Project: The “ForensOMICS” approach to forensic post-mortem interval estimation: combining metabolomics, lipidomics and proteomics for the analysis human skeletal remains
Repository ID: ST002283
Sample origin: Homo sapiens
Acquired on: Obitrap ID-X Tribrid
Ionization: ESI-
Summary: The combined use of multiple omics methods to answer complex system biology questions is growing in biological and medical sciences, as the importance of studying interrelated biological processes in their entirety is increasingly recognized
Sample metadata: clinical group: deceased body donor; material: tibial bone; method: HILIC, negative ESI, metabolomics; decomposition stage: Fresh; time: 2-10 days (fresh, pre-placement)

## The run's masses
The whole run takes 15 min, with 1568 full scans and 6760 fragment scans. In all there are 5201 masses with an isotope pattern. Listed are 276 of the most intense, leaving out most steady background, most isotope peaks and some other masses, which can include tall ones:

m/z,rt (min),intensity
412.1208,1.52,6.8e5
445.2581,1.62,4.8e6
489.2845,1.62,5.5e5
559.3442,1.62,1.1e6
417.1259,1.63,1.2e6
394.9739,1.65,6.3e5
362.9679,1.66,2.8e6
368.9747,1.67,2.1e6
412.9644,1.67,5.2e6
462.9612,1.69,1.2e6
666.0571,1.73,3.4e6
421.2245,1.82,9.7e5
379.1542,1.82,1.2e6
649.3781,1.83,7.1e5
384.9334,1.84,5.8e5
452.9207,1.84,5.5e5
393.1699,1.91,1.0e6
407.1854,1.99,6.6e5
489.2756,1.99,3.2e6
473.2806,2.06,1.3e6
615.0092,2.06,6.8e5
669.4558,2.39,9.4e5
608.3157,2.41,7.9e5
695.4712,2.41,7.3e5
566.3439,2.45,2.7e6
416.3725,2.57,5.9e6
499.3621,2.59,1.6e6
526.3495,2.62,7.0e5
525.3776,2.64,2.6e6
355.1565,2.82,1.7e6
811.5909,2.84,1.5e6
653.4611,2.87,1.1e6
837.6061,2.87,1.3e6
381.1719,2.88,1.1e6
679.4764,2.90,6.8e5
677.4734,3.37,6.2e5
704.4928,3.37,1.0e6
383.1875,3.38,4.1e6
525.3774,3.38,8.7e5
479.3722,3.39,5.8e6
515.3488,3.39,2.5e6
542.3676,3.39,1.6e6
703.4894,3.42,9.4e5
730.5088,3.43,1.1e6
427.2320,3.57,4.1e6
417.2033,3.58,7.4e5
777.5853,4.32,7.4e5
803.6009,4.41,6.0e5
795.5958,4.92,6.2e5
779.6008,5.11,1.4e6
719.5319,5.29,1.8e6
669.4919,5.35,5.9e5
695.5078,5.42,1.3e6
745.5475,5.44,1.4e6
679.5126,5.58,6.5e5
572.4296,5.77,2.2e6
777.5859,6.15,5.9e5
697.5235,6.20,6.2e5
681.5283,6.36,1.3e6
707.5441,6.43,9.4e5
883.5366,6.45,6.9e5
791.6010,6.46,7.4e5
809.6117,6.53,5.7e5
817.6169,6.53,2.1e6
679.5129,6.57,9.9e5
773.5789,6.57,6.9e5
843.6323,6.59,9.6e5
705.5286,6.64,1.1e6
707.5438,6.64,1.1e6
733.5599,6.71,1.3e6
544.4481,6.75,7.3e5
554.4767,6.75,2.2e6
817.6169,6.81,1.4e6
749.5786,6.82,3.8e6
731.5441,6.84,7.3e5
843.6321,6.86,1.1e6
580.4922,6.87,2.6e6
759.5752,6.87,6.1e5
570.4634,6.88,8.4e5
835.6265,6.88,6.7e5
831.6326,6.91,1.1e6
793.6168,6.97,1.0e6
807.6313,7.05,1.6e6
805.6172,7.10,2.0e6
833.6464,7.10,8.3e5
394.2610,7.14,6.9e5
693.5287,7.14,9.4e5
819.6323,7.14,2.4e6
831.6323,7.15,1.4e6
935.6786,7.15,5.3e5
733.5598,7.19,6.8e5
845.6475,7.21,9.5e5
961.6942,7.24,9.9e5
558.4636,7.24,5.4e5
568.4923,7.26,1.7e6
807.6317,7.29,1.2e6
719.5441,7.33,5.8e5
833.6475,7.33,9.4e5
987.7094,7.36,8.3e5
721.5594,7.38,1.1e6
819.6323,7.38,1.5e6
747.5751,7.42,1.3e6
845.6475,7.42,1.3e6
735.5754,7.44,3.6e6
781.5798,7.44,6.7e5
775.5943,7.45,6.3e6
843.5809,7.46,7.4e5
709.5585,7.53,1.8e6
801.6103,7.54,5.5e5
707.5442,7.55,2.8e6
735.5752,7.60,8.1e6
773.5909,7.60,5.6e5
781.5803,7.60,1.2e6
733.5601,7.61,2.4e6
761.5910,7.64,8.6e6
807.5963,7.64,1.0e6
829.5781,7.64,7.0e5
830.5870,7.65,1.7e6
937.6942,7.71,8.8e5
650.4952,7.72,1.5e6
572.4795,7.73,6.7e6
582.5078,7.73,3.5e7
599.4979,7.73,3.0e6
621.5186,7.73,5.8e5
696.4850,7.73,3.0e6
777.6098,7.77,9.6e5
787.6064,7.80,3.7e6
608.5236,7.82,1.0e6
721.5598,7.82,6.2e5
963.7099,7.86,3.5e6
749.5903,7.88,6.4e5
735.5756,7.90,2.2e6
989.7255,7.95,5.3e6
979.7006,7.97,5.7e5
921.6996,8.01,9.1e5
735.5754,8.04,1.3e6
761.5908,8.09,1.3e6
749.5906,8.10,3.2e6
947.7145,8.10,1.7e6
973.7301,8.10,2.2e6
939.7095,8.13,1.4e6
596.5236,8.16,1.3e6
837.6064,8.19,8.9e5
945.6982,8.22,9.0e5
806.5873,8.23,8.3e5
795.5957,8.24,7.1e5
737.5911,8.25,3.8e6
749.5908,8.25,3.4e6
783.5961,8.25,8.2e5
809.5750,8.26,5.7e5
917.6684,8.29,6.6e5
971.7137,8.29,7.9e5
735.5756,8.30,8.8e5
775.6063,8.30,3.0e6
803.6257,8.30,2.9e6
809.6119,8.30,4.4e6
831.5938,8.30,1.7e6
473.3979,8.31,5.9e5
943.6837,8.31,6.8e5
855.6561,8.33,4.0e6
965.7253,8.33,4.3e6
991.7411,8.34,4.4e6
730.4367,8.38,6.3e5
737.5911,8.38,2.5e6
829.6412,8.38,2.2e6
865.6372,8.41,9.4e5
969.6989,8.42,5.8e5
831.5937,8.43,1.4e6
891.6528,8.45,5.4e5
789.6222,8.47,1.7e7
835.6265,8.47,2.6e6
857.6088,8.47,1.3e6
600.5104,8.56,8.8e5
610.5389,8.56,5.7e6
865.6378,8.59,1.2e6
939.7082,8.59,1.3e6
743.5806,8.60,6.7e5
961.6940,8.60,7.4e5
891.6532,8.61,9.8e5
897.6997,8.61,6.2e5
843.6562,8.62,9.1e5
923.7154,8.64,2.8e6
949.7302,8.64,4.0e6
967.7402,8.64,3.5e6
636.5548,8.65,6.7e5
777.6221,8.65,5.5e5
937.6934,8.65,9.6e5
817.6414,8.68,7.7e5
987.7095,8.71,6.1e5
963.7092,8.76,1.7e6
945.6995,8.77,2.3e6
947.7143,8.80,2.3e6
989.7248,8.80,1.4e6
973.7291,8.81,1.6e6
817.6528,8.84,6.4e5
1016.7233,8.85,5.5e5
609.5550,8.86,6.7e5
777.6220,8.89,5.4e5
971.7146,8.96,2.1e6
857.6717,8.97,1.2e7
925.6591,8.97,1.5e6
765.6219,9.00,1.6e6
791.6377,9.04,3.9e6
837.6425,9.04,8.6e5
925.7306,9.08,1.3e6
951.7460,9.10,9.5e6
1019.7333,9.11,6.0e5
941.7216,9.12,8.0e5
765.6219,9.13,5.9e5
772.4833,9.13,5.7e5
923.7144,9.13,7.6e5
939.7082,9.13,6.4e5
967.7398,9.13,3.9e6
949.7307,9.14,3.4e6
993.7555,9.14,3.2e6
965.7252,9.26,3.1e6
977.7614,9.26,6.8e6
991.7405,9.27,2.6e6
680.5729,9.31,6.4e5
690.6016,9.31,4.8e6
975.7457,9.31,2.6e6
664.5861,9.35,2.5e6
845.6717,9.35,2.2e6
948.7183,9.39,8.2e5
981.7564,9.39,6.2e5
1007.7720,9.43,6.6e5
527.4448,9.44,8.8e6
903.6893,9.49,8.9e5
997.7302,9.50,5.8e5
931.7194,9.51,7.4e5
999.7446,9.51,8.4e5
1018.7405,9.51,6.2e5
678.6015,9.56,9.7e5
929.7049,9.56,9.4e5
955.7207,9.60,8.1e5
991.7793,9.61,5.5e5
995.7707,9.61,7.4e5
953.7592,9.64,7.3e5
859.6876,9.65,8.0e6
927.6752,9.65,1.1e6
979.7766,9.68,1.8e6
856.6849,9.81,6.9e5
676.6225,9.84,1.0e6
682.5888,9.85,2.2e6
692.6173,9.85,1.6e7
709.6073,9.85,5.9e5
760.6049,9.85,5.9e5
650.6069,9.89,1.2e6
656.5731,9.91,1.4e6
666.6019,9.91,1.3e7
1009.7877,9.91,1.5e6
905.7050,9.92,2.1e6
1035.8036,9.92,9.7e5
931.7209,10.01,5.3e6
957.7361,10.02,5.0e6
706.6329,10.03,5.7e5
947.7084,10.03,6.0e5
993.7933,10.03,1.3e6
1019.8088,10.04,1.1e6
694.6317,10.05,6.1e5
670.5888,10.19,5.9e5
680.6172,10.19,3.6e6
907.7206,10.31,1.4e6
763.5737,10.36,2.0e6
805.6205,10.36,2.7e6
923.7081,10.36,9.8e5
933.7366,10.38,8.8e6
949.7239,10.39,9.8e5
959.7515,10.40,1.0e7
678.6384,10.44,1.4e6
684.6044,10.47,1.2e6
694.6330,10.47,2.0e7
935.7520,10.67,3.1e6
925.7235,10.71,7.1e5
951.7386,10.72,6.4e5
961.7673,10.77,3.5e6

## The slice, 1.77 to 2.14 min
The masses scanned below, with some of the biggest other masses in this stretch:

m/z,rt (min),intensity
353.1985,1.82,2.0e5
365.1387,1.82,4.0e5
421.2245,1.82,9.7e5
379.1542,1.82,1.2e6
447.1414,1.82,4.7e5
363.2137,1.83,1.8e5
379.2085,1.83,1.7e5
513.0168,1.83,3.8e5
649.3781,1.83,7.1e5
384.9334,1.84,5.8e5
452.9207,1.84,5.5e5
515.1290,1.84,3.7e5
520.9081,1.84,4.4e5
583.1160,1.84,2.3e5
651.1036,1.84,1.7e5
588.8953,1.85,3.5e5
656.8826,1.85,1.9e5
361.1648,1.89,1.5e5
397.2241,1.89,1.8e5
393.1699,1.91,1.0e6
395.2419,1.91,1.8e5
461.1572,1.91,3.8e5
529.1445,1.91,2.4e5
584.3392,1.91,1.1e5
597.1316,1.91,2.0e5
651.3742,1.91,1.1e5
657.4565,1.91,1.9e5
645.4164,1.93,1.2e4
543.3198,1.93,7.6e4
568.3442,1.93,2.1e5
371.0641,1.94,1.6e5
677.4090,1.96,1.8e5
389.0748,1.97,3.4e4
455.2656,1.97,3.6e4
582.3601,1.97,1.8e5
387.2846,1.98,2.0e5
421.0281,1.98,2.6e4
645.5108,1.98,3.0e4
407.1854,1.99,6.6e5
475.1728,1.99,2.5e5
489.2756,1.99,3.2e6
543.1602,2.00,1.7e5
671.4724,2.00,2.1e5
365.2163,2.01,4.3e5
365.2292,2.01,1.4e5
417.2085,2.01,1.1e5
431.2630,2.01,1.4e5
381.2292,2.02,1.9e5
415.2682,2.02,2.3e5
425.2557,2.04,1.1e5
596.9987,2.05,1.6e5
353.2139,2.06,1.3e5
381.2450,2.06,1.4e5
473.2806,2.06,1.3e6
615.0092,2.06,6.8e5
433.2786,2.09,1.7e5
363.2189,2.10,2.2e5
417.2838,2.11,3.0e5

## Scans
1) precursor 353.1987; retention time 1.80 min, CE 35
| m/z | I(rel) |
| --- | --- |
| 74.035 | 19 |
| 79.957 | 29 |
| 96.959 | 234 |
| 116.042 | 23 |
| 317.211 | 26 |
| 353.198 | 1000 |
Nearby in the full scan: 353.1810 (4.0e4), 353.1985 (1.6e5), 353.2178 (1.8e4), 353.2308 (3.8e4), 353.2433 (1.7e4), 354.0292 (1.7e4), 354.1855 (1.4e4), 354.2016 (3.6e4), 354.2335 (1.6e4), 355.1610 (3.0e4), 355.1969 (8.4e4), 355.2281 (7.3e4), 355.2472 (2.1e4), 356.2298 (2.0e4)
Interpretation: Ion formula probably C16H33O6S-. Estimated probability 0.63.
Peaks:
  353.198 = precursor
  96.959 = HO4S-
Chance of each structure:
  sodium-tetradecyl-sulfate, CCCCC(CC)CCC(CC(C)C)OS(=O)(=O)O as [M+CH3COO]- (13%)
  1,1-diethoxydodecyl hydrogen sulfate, CCCCCCCCCCCC(OCC)(OCC)OS(=O)(=O)O as [M-H]- (3%)
  something else (84%)

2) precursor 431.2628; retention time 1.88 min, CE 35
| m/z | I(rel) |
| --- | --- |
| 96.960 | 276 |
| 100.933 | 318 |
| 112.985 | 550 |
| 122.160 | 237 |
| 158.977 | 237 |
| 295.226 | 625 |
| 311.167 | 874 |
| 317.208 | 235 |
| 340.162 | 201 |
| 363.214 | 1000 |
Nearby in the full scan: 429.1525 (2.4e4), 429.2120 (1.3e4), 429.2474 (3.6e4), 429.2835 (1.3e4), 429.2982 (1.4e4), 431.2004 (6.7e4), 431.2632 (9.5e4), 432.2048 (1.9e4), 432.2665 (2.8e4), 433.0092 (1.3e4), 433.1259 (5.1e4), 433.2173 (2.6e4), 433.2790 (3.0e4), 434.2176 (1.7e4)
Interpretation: Ion formula probably C22H39O8-. Another ion of the same compound would help confirm this. Estimated probability 0.51.
Peaks:
  363.214 = C21H31O5-
  317.208 = C20H29O3-
  311.167 = C13H27O8- (loss of C9H12)
  295.226 = C18H31O3- (loss of C4H8O5)

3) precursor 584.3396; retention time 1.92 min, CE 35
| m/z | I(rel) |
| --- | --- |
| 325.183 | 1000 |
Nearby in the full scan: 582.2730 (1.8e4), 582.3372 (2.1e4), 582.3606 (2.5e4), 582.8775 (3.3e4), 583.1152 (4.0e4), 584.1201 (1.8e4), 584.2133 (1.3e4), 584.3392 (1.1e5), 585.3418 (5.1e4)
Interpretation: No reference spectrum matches. Tentative formulas, best first: C27H55NO8PS- 0.16.

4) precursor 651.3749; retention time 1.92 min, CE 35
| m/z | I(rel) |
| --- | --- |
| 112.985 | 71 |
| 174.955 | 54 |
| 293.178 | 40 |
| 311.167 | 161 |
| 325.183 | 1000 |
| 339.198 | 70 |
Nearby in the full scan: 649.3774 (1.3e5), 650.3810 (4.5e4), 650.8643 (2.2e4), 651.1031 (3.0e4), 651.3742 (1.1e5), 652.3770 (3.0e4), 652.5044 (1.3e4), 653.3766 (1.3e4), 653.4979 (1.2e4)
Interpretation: Ion formula probably C32H57O13-. What was isolated is the M+2 isotope of that ion. Estimated probability 0.84.

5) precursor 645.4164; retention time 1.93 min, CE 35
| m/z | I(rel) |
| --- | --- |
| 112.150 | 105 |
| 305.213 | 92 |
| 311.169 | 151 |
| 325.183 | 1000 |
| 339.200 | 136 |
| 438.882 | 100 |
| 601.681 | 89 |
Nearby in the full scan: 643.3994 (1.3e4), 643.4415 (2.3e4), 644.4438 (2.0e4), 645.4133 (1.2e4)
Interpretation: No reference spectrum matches. Tentative formulas, best first: C34H61O11- 0.12.

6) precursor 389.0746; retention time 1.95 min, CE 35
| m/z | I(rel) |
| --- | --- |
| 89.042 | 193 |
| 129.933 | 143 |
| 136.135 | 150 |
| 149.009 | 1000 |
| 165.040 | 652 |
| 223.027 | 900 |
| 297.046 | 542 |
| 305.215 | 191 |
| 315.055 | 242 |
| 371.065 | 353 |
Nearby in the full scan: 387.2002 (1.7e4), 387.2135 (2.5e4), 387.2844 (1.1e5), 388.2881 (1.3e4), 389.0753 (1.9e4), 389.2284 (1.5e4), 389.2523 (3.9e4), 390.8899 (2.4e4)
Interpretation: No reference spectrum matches. Tentative formulas, best first: C17H17N4O3S2- 0.18; C16H13N4O8- 0.12; C12H21O12S- 0.09. Precursor loses H2O to 371.065. The spectrum may be mixed.

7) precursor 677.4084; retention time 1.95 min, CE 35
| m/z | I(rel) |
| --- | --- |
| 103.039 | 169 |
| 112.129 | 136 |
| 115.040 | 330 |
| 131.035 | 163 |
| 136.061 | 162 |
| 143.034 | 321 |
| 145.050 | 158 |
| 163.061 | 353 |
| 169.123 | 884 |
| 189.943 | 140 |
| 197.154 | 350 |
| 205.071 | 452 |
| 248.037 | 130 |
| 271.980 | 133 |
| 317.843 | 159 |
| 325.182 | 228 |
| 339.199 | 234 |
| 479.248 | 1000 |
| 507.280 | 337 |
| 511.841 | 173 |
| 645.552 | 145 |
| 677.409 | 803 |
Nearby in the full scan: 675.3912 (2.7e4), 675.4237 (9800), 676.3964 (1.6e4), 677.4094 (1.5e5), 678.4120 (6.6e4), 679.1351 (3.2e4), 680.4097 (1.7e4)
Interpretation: C34H61O13-; most likely C34H62O13 as [M-H]-. No structure assigned. Estimated probability 0.96.
Peaks:
  677.409 = precursor
  507.280 = C24H43O11- (loss of C10H18O2)
  479.248 = C22H39O11- (loss of C12H22O2)
  339.199 = C15H31O8-
  205.071 = C8H13O6-
  197.154 = C12H21O2-
  169.123 = C10H17O2-
  163.061 = C6H11O5-
  145.050 = C6H9O4-
  143.034 = C6H7O4-
  131.035 = C5H7O4-
  115.040 = C5H7O3-
  103.039 = C4H7O3-
Chance of each structure for C34H62O13 [M-H]-:
  CCCCCCCCCC(CC(=O)O)OC(=O)CC(CCCCCCC)OC1OC(C)C(O)C(O)C1OC1OC(C)C(O)C(O)C1O (21%)
  CCCCCCCCCC(CC(=O)OC(CCCCCCC)CC(=O)O)OC1OC(C)C(O)C(O)C1OC1OC(C)C(O)C(O)C1O (5%)
  something else (74%)

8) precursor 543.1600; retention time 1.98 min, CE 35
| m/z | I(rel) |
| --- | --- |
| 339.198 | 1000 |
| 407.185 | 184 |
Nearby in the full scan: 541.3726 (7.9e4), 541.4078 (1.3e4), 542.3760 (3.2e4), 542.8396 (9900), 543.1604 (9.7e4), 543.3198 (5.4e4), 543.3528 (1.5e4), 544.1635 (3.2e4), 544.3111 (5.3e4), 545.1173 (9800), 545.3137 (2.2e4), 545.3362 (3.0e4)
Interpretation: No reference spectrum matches. Tentative formulas, best first: C26H27N2O11- 0.08.

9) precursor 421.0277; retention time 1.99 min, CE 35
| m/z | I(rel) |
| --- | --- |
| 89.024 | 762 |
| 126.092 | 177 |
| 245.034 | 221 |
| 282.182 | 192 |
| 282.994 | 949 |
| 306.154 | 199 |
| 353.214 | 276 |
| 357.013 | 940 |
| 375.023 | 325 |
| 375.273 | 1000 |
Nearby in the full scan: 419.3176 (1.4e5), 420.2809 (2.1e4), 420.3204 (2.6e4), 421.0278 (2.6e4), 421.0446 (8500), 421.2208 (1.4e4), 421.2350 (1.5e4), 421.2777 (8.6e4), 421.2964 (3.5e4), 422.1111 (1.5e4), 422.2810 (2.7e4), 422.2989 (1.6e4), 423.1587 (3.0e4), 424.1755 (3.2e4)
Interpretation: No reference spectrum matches. No confident formula. Precursor loses CH2O2 to 375.023, CH2O2 + H2O to 357.013. The spectrum may be mixed.

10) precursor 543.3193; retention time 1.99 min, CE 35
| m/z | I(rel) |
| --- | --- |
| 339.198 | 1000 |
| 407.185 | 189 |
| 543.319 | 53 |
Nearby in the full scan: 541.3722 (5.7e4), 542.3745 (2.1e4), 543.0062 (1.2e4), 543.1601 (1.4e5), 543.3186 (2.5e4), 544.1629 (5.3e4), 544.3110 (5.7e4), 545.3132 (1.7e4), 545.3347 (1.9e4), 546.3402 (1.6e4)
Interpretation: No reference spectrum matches. Tentative formulas, best first: C32H47O5S- 0.09. The spectrum may be mixed.

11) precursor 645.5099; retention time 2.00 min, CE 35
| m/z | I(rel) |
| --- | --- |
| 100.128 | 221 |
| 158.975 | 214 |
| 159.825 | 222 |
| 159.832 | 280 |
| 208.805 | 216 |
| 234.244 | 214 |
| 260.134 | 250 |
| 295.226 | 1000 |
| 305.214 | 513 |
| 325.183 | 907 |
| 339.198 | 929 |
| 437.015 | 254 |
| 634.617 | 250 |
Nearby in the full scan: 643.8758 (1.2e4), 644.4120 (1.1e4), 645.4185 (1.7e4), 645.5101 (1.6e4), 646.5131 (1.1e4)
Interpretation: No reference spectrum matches. Tentative formulas, best first: C40H69O6- 0.61. If right, neutral C40H70O6, [M-H]-. Assuming C40H69O6-: fragment formulas: 339.198 C22H27O3-, 325.183 C21H25O3-, 305.214 C19H29O3-, 295.226 C18H31O3-. The spectrum may be mixed.

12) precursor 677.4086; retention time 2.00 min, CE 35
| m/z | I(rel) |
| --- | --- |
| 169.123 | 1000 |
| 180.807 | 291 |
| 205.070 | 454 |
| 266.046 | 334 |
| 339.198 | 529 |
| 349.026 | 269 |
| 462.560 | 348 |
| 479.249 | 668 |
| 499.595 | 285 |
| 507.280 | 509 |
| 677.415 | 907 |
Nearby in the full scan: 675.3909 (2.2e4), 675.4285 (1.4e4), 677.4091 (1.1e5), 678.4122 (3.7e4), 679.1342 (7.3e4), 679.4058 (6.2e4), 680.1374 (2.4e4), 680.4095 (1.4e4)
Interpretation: C34H61O13-; most likely C34H62O13 as [M-H]-. No structure assigned. A better scan would help confirm this. Estimated probability 0.92.
Peaks:
  677.415 = precursor
  507.280 = C24H43O11- (loss of C10H18O2)
  479.249 = C22H39O11- (loss of C12H22O2)
  339.198 = C22H27O3-
  205.070 = C8H13O6-
  169.123 = C10H17O2-
Chance of each structure for C34H62O13 [M-H]-:
  CCCCCCCCCC(CC(=O)O)OC(=O)CC(CCCCCCC)OC1OC(C)C(O)C(O)C1OC1OC(C)C(O)C(O)C1O (19%)
  CCCCCCCCCC(CC(=O)OC(CCCCCCC)CC(=O)O)OC1OC(C)C(O)C(O)C1OC1OC(C)C(O)C(O)C1O (4%)
  something else (77%)

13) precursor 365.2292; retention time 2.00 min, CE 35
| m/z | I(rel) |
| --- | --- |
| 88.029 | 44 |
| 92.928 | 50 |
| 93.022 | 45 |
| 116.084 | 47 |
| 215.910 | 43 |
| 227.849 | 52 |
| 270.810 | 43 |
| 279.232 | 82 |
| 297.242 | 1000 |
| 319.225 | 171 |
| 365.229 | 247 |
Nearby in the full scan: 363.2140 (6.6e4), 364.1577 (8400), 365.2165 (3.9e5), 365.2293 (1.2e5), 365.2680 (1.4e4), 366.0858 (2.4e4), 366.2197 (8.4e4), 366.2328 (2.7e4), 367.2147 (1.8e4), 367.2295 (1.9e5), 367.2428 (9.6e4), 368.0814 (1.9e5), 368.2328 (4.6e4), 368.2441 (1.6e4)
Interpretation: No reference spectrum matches. Tentative formulas, best first: C21H33O5- 0.19. The spectrum may be mixed.

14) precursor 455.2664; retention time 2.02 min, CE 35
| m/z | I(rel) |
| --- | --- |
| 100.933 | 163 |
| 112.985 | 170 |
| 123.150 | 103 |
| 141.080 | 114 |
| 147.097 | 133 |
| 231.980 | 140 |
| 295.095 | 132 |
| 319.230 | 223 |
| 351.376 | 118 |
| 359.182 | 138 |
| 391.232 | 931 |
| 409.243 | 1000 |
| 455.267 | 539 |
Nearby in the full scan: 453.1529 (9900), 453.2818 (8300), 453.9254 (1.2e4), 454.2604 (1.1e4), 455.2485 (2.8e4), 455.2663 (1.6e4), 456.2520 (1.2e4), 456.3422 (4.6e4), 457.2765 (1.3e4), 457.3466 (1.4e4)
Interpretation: Ion formula probably C28H40O3P-. Another ion of the same compound would help confirm this. Some main peaks are unassigned, so the spectrum may be mixed. The spectrum may be mixed.

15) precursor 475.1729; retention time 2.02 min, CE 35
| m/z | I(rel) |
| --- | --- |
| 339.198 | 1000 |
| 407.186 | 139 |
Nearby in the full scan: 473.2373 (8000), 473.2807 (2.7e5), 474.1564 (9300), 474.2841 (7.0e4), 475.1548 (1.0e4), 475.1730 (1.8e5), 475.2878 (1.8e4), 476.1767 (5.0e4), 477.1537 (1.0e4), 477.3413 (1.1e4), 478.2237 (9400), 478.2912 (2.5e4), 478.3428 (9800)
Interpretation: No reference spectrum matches. Tentative formulas, best first: C28H27O7- 0.14.

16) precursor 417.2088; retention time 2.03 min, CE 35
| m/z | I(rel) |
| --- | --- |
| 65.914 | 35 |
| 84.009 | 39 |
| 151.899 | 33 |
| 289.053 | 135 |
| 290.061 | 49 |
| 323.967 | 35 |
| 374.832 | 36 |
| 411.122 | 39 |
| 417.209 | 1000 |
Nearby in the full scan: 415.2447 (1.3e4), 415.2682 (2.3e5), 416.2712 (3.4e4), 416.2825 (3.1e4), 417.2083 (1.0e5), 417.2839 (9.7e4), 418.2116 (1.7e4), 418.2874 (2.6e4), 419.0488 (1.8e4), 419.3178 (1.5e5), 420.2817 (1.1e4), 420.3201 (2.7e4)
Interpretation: Ion formula probably C24H33O4S-. A better scan would help confirm this.

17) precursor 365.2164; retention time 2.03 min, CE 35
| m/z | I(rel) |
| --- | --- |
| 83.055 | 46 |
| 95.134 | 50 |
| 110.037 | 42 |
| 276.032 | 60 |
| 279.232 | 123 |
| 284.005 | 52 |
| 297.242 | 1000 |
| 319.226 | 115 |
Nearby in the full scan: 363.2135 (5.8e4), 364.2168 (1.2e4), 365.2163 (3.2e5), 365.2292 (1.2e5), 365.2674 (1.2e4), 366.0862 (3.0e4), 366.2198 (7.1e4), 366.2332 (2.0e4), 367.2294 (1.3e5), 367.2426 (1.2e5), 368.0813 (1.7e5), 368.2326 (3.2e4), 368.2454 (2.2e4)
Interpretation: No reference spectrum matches. Tentative formulas, best first: C21H33O3S- 0.17.

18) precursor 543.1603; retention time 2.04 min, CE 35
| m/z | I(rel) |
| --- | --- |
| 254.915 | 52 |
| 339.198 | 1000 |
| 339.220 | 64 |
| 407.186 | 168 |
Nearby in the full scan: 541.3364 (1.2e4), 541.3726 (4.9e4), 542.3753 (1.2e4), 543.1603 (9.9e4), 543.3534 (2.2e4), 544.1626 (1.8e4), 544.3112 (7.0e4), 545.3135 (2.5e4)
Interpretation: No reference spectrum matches. Tentative formulas, best first: C19H32N2O14P- 0.12.

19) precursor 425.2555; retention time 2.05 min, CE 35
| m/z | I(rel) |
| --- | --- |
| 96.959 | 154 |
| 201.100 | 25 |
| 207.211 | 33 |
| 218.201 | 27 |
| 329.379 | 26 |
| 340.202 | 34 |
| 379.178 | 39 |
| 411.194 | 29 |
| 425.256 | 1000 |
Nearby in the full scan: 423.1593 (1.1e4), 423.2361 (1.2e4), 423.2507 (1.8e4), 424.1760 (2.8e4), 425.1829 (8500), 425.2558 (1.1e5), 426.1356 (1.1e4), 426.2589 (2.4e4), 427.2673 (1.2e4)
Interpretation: C20H41O7S-; most likely C20H42O7S as [M-H]-. No structure assigned. A better scan would help confirm this. Estimated probability 0.72.
Peaks:
  425.256 = precursor
  207.211 = C15H27-
  96.959 = HO4S-
Chance of each structure for C20H42O7S [M-H]-:
  2-[2-(2-tetradecoxyethoxy)ethoxy]ethyl hydrogen sulfate, CCCCCCCCCCCCCCOCCOCCOCCOS(=O)(=O)O (30%)
  [2-(2-hydroxyethoxy)-3-octoxydecyl] hydrogen sulfate, CCCCCCCCOC(CCCCCCC)C(COS(=O)(=O)O)OCCO (5%)
  1,1,1-triethoxytetradecan-2-yl hydrogen sulfate, CCCCCCCCCCCCC(OS(=O)(=O)O)C(OCC)(OCC)OCC (4%)
  1,1,2-triethoxytetradecyl hydrogen sulfate, CCCCCCCCCCCCC(OCC)C(OCC)(OCC)OS(=O)(=O)O (3%)
  1,1,2-triethoxytetradecan-2-yl hydrogen sulfate, CCCCCCCCCCCCC(OCC)(OS(=O)(=O)O)C(OCC)OCC (3%)
  something else (55%)

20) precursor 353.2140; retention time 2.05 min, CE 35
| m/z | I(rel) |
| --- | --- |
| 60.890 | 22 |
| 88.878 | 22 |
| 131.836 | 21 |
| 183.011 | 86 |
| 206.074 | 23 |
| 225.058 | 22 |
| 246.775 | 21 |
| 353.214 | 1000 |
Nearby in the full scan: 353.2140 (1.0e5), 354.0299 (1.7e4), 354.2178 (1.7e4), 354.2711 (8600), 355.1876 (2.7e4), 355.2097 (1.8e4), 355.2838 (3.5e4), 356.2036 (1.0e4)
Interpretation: Ion formula probably C20H33O3S-. A better scan would help confirm this.

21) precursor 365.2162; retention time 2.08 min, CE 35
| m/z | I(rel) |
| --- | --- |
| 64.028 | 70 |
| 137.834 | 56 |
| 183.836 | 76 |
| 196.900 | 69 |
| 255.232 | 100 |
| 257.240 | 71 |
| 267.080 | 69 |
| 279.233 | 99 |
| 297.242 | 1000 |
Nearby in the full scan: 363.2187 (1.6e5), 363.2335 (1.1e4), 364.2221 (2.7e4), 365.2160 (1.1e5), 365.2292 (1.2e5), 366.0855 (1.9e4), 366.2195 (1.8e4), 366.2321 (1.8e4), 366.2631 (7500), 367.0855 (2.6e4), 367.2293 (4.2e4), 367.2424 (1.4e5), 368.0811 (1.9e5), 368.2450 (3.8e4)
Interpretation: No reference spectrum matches. Tentative formulas, best first: C21H33O3S- 0.36. The spectrum may be mixed.

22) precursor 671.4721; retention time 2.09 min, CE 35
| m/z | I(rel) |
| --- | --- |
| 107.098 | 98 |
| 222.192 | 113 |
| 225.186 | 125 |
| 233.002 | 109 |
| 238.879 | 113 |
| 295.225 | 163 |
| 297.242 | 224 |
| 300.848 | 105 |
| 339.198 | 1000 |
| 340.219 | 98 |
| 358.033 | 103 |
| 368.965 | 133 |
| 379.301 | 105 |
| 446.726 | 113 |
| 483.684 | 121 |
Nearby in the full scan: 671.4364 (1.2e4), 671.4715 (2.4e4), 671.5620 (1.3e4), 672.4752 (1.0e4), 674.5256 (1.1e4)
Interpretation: C37H67O10-; most likely C36H66O8 as [M+HCOO]-. No structure assigned. Another ion of the same compound would help confirm this. Estimated probability 0.78.
Peaks:
  379.301 = C20H43O6-
  297.242 = C18H33O3-
  295.225 = C18H31O3-
  225.186 = C14H25O2-

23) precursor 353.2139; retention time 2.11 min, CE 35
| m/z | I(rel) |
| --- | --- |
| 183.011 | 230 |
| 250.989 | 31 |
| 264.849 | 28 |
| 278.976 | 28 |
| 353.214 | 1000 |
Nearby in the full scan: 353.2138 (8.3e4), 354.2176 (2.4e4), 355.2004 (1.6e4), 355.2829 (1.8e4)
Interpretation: Ion formula probably C20H33O3S-. A better scan would help confirm this. Estimated probability 0.69.
Peaks:
  353.214 = precursor
  183.011 = C8H7O3S- (loss of C12H26)
Chance of each structure for C20H34O3S [M-H]-:
  4-dodecan-4-yl-2,5-dimethylbenzenesulfonic acid, CCCCCCCCC(CCC)c1cc(C)c(S(=O)(=O)O)cc1C (5%)
  5-dodecan-5-yl-2,4-dimethylbenzenesulfonic acid, CCCCCCCC(CCCC)c1cc(S(=O)(=O)O)c(C)cc1C (4%)
  4-tetradecylbenzenesulfonic acid, CCCCCCCCCCCCCCc1ccc(S(=O)(=O)O)cc1 (3%)
  something else (88%)

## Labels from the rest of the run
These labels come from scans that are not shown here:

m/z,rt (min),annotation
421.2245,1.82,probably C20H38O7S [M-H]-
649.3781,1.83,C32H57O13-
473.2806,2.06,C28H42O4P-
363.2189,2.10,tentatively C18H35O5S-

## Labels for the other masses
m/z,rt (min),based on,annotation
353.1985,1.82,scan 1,tentatively C16H33O6S-
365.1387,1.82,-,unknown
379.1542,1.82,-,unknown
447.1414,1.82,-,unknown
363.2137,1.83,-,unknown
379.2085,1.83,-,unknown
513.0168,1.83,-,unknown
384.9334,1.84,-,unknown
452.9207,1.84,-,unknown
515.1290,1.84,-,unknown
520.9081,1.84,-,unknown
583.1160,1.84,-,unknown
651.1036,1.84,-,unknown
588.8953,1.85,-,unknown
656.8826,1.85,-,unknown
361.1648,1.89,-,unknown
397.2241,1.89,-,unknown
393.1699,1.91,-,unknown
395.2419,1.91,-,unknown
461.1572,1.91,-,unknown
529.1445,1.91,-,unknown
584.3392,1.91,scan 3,unknown
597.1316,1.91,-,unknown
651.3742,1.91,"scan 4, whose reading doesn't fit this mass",unknown
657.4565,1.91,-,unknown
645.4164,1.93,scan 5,unknown
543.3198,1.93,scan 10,unknown
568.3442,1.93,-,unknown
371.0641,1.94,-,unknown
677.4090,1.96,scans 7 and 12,probably C34H62O13 [M-H]-
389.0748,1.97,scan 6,unknown
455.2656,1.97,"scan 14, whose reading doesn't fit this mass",unknown
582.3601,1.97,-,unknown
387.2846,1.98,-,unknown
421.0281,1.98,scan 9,unknown
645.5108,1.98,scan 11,unknown
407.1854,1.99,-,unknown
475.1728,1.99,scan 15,unknown
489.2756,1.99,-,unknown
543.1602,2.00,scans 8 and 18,unknown
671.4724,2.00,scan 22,probably C36H66O8 [M+HCOO]-
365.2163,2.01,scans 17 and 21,unknown
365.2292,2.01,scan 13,unknown
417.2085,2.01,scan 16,tentatively C24H33O4S-
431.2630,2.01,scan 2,tentatively C22H39O8-
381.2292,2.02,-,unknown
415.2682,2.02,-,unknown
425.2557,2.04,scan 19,probably C20H42O7S [M-H]-
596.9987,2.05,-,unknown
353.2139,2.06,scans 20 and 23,tentatively C20H33O3S-
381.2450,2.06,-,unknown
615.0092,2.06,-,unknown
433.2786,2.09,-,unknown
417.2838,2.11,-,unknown